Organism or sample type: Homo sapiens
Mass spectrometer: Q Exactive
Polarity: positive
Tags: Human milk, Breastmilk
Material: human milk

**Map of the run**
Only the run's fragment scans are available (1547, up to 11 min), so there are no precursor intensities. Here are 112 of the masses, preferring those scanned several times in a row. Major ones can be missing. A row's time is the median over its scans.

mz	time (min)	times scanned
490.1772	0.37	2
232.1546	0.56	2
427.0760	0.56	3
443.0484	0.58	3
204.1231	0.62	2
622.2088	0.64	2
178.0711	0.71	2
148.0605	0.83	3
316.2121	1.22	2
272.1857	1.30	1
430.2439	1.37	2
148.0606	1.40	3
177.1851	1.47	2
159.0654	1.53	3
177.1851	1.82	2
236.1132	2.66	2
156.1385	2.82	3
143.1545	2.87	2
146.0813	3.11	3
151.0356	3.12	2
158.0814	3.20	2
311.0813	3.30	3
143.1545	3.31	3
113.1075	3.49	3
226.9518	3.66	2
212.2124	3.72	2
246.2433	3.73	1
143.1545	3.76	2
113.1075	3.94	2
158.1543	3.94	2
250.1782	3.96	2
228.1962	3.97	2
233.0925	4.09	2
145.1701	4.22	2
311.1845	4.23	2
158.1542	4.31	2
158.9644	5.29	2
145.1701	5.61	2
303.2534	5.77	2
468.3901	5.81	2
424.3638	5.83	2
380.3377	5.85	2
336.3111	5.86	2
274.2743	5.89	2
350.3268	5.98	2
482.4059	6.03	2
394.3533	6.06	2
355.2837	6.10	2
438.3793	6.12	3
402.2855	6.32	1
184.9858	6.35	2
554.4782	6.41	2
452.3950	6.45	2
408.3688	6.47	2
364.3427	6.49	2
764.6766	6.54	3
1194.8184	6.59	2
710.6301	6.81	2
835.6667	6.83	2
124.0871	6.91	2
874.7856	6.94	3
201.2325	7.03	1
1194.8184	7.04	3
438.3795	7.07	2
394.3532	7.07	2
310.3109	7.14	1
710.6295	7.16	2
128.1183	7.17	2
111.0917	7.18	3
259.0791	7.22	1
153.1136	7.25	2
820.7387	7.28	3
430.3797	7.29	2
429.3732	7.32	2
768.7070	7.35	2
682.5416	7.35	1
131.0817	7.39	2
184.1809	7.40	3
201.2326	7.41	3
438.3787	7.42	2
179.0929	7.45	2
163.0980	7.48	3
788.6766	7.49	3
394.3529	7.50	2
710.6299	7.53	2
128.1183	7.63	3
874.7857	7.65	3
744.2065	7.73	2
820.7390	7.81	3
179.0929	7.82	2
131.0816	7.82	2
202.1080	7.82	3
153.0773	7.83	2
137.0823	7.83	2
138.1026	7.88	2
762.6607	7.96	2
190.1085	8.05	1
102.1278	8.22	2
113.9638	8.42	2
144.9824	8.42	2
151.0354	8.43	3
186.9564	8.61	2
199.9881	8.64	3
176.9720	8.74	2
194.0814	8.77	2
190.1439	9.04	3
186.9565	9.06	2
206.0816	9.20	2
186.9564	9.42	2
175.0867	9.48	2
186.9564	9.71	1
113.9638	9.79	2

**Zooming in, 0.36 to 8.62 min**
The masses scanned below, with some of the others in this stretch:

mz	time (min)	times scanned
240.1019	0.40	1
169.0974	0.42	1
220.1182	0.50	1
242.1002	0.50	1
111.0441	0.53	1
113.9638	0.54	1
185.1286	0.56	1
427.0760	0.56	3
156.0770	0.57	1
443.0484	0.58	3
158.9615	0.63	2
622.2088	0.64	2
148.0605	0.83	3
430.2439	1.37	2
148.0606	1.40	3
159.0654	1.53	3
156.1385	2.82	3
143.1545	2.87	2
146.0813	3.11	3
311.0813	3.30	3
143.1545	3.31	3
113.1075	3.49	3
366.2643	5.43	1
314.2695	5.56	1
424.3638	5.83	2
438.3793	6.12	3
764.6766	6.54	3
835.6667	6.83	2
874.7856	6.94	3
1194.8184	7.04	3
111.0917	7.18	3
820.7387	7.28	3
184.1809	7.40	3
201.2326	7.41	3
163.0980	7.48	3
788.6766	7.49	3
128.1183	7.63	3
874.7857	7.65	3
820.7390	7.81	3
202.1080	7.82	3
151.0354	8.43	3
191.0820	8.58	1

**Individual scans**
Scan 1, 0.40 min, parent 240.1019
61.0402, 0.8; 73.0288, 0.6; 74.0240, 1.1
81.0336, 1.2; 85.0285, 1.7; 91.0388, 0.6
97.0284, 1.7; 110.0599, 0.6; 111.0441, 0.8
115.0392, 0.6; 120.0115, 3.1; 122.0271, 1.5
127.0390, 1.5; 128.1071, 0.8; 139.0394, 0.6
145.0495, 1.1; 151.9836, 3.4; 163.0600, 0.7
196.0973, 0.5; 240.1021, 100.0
Small ions: 91.0388 C3H7O3+, 81.0336 C5H5O+, 74.0240 C2H4NO2+, 73.0288 C3H5O2+. Formula: undetermined. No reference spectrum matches.

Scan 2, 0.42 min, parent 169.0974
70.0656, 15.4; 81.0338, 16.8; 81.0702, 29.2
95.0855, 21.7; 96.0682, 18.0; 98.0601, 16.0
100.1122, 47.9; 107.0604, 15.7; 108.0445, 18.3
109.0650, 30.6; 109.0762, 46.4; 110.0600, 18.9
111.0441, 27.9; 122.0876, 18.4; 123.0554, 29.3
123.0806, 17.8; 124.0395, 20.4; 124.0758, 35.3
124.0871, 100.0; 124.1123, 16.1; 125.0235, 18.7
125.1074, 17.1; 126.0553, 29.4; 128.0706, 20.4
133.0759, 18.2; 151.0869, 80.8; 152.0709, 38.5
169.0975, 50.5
C8H13N2O2+; most likely C8H12N2O2 as [M+H]+. No structure assigned. Confidence 0.82.
Peak assignments:
- 169.0975: precursor
- 152.0709: C8H10NO2+
- 151.0869: C8H11N2O+
- 133.0759: C8H9N2+
- 128.0706: C6H10NO2+
- 126.0553: C6H8NO2+
- 125.1074: C7H13N2+
- 124.0758: C7H10NO+
- 124.0395: C6H6NO2+
- 123.0554: C6H7N2O+
- 111.0441: C6H7O2+
- 110.0600: C6H8NO+
- 109.0762: C6H9N2+
- 109.0650: C7H9O+
- 108.0445: C6H6NO+
- 107.0604: C6H7N2+
- 98.0601: C5H8NO+
- 95.0855: C7H11+
- 81.0702: C6H9+
- 81.0338: C5H5O+
- 70.0656: C4H8N+

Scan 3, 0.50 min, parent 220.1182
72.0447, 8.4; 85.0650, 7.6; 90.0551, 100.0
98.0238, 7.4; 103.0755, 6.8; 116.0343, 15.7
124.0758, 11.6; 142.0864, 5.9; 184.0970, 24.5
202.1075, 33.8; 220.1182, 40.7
[M+H]+ of pantothenic acid (C9H17NO5); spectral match. C(CC(=O)O)NC(=O)C(O)C(C)(C)CO. Belongs to Organooxygen compounds.
Peak assignments:
- 220.1182: precursor
- 202.1075: C9H16NO4+
- 184.0970: C9H14NO3+
- 142.0864: C7H12NO2+
- 124.0758: C7H10NO+
- 116.0343: C4H6NO3+
- 103.0755: C5H11O2+
- 98.0238: C4H4NO2+
- 90.0551: C3H8NO2+
- 85.0650: C5H9O+
- 72.0447: C3H6NO+

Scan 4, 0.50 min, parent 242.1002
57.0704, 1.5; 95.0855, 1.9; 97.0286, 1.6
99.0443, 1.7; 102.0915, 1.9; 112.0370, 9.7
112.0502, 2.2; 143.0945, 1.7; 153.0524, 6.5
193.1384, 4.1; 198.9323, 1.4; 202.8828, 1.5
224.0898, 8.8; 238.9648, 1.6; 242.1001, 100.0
Comes out with scan 3, and together they fit one molecule, C9H17NO5, as [M+H]+ there and [M+Na]+ here. Likely pantothenic acid, CC(C)(CO)C(O)C(=O)NCCC(=O)O (C9H17NO5, [M+Na]+). Confidence 0.78.
Peak assignments:
- 242.1001: precursor
- 224.0898: C9H15NNaO4+
- 153.0524: C6H10NaO3+
- 112.0370: C3H7NNaO2+
- 102.0915: C5H12NO+
- 99.0443: C5H7O2+
- 97.0286: C5H5O2+
- 95.0855: C7H11+
- 57.0704: C4H9+
Ranked candidates for C9H17NO5 [M+Na]+:
- pantothenic acid, CC(C)(CO)C(O)C(=O)NCCC(=O)O: 0.78
- something else: 0.22

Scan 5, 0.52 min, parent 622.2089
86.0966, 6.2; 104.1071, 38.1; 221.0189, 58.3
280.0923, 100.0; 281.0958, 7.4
Small ions: 104.1071 C5H14NO+, 86.0966 C5H12N+. Often a marker: 104.1071 (choline); isomers are possible. Formula: undetermined. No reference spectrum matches.

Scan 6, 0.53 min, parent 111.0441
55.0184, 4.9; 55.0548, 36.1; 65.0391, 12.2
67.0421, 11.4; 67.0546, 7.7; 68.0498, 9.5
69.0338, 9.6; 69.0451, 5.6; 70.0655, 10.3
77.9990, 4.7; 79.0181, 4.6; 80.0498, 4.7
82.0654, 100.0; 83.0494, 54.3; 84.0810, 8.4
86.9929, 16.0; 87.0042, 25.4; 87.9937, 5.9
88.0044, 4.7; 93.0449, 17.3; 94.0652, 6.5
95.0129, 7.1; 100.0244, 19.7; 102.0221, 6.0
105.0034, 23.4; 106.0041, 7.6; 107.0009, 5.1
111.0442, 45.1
Losses from the precursor: CO to 83.0494, CH2O2 to 65.0391. Small ions: 95.0129 C5H3O2+, 83.0494 C5H7O+, 69.0451 C3H5N2+, 69.0338 C4H5O+, 67.0546 C5H7+, 65.0391 C5H5+. Formula: undetermined. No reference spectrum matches.

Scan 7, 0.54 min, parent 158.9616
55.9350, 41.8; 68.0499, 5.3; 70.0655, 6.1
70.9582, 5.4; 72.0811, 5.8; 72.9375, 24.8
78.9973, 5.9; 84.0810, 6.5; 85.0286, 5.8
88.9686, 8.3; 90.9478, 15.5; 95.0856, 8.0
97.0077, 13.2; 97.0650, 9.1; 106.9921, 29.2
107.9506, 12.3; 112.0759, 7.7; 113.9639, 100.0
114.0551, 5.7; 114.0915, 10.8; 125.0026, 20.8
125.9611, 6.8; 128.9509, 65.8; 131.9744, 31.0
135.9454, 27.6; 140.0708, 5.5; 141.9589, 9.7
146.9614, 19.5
Likely salt cluster ion. Confidence 0.80.

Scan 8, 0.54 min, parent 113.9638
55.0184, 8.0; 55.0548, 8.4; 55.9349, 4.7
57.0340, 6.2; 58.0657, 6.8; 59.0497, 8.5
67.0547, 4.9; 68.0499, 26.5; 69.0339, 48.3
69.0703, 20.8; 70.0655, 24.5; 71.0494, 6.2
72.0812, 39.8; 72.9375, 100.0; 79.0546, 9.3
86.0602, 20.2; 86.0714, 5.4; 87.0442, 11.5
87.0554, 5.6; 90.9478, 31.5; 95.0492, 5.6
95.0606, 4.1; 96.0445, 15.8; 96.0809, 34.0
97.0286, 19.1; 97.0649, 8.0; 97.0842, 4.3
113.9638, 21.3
Likely iron adduct ion: FeC2H4NO+. A better scan would help confirm this. Confidence 0.95.

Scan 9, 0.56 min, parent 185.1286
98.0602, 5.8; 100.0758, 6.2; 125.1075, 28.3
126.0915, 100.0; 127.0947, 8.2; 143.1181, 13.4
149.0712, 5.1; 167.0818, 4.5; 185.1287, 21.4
C9H17N2O2+; most likely C9H16N2O2 as [M+H]+. No structure assigned. Confidence 0.88.
Peak assignments:
- 185.1287: precursor
- 143.1181: C7H15N2O+
- 126.0915: C7H12NO+
- 125.1075: C7H13N2+
- 100.0758: C5H10NO+
- 98.0602: C5H8NO+
Ranked candidates for C9H16N2O2 [M+H]+:
- N-[3-(2-oxopyrrolidin-1-yl)propyl]acetamide, CC(=O)NCCCN1CCCC1=O: 0.44
- something else: 0.56

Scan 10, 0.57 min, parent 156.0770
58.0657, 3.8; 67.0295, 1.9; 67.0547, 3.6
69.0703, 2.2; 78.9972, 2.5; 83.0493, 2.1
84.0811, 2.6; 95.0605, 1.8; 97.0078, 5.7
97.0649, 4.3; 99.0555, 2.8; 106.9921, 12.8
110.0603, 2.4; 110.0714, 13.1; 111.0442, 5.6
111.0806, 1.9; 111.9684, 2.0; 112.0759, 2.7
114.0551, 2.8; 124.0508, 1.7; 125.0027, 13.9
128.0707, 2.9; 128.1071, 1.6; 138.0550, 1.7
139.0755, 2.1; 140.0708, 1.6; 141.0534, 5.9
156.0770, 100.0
C6H10N3O2+; most likely C6H9N3O2 as [M+H]+. No structure assigned.

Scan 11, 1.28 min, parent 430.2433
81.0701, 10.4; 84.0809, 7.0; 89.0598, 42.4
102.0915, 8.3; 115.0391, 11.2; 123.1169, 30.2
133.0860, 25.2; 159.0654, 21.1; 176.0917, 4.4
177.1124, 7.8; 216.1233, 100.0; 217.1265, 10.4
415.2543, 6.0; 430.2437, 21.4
C21H36NO8+; most likely C21H35NO8 as [M+H]+. No structure assigned. Confidence 0.89.
Peak assignments:
- 430.2437: precursor
- 216.1233: C10H18NO4+
- 177.1124: C8H17O4+
- 176.0917: C7H14NO4+
- 159.0654: C7H11O4+
- 133.0860: C6H13O3+
- 123.1169: C9H15+
- 115.0391: C5H7O3+
- 102.0915: C5H12NO+
- 89.0598: C4H9O2+
- 84.0809: C5H10N+
- 81.0701: C6H9+
Ranked candidates for C21H35NO8 [M+H]+:
- COC(=O)CCC(=O)OCCN1C(C)(C)CC(OC(=O)CCC(=O)OC)CC1(C)C: 0.50
- something else: 0.50

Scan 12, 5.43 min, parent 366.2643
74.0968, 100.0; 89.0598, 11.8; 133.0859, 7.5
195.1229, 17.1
Tentative composition C21H36NO4+. Confidence 0.84.
Peak assignments:
- 74.0968: C4H12N+

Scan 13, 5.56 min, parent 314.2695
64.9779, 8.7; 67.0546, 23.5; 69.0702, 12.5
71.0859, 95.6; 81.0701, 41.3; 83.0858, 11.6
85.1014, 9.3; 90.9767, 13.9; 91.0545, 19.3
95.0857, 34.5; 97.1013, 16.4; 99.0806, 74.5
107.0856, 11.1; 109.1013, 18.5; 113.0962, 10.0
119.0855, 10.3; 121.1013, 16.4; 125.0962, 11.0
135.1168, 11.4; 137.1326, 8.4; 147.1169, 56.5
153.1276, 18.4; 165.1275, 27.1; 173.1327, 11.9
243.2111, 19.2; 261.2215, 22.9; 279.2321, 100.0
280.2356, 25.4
C18H36NO3+; most likely C18H32O3 as [M+NH4]+. No structure assigned. Confidence 0.97. Class: Fatty Acyls.
Peak assignments:
- 279.2321: C18H31O2+
- 261.2215: C18H29O+
- 243.2111: C18H27+
- 165.1275: C11H17O+
- 153.1276: C10H17O+
- 147.1169: C11H15+
- 137.1326: C10H17+
- 135.1168: C10H15+
- 125.0962: C8H13O+
- 121.1013: C9H13+
- 119.0855: C9H11+
- 113.0962: C7H13O+
- 109.1013: C8H13+
- 107.0856: C8H11+
- 99.0806: C6H11O+
- 97.1013: C7H13+
- 95.0857: C7H11+
- 91.0545: C7H7+
- 85.1014: C6H13+
- 83.0858: C6H11+
- 81.0701: C6H9+
- 71.0859: C5H11+
- 69.0702: C5H9+
- 67.0546: C5H7+

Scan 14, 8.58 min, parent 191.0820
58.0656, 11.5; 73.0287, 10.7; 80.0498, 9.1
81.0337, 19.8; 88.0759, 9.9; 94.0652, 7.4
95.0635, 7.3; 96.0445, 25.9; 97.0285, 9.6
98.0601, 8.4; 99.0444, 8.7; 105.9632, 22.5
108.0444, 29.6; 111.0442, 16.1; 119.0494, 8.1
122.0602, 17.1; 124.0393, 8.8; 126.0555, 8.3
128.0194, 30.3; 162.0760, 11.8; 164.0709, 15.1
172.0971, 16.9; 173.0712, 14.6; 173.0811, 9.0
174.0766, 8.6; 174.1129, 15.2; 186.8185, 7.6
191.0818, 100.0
Ion formula C10H11N2O2+; adduct and structure open. A better scan would help confirm this. Confidence 0.95.
Peak assignments:
- 191.0818: precursor
- 173.0712: C10H9N2O+
- 164.0709: C9H10NO2+
- 126.0555: C6H8NO2+
- 124.0393: C6H6NO2+
- 122.0602: C7H8NO+
- 119.0494: C8H7O+
- 111.0442: C6H7O2+
- 108.0444: C6H6NO+
- 99.0444: C5H7O2+
- 98.0601: C5H8NO+
- 97.0285: C5H5O2+
- 96.0445: C5H6NO+
- 94.0652: C6H8N+
- 81.0337: C5H5O+
- 80.0498: C5H6N+
- 73.0287: C3H5O2+

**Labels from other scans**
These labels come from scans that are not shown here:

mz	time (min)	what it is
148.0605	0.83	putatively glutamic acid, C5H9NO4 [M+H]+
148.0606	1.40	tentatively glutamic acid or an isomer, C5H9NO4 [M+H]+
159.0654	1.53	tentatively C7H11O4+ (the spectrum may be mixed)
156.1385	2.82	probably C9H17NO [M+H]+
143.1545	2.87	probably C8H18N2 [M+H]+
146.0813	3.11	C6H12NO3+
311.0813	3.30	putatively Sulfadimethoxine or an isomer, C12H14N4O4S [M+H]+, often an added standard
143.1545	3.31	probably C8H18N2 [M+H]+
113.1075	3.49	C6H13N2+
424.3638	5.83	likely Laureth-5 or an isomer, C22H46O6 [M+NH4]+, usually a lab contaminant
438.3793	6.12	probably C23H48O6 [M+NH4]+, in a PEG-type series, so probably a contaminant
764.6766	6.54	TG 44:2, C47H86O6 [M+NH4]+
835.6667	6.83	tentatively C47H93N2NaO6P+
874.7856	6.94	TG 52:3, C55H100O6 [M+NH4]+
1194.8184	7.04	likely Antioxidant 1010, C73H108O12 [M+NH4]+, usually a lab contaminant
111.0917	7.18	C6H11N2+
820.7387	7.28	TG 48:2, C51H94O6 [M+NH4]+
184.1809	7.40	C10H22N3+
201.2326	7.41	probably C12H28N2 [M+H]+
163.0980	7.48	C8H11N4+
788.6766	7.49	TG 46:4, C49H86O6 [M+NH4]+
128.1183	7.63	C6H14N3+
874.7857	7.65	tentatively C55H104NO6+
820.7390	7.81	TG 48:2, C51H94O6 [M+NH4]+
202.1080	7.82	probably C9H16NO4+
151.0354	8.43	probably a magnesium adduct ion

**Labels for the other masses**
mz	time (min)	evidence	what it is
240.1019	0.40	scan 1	unknown
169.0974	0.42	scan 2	probably C8H12N2O2 [M+H]+
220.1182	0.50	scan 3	putatively pantothenic acid, C9H17NO5 [M+H]+
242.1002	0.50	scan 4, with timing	probably [M+Na]+ of the molecule that gives 220.1182 (putatively pantothenic acid)
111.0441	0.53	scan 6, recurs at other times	unknown (perhaps background, or a peak's tail)
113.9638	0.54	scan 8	probably an iron adduct ion
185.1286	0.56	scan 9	probably C9H16N2O2 [M+H]+
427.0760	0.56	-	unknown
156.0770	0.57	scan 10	probably C6H9N3O2 [M+H]+
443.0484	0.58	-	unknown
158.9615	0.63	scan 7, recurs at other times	probably a salt cluster ion (perhaps background, or a peak's tail)
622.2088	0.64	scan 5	unknown
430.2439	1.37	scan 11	probably C21H35NO8 [M+H]+
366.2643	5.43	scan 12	tentatively C21H36NO4+
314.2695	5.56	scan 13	probably C18H32O3 [M+NH4]+
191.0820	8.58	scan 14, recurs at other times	probably C10H11N2O2+ (perhaps background, or a peak's tail)

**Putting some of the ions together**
- At 0.50 min, 2 masses probably come from one molecule, putatively pantothenic acid (C9H17NO5): 220.1182 [M+H]+ and 242.1002 [M+Na]+.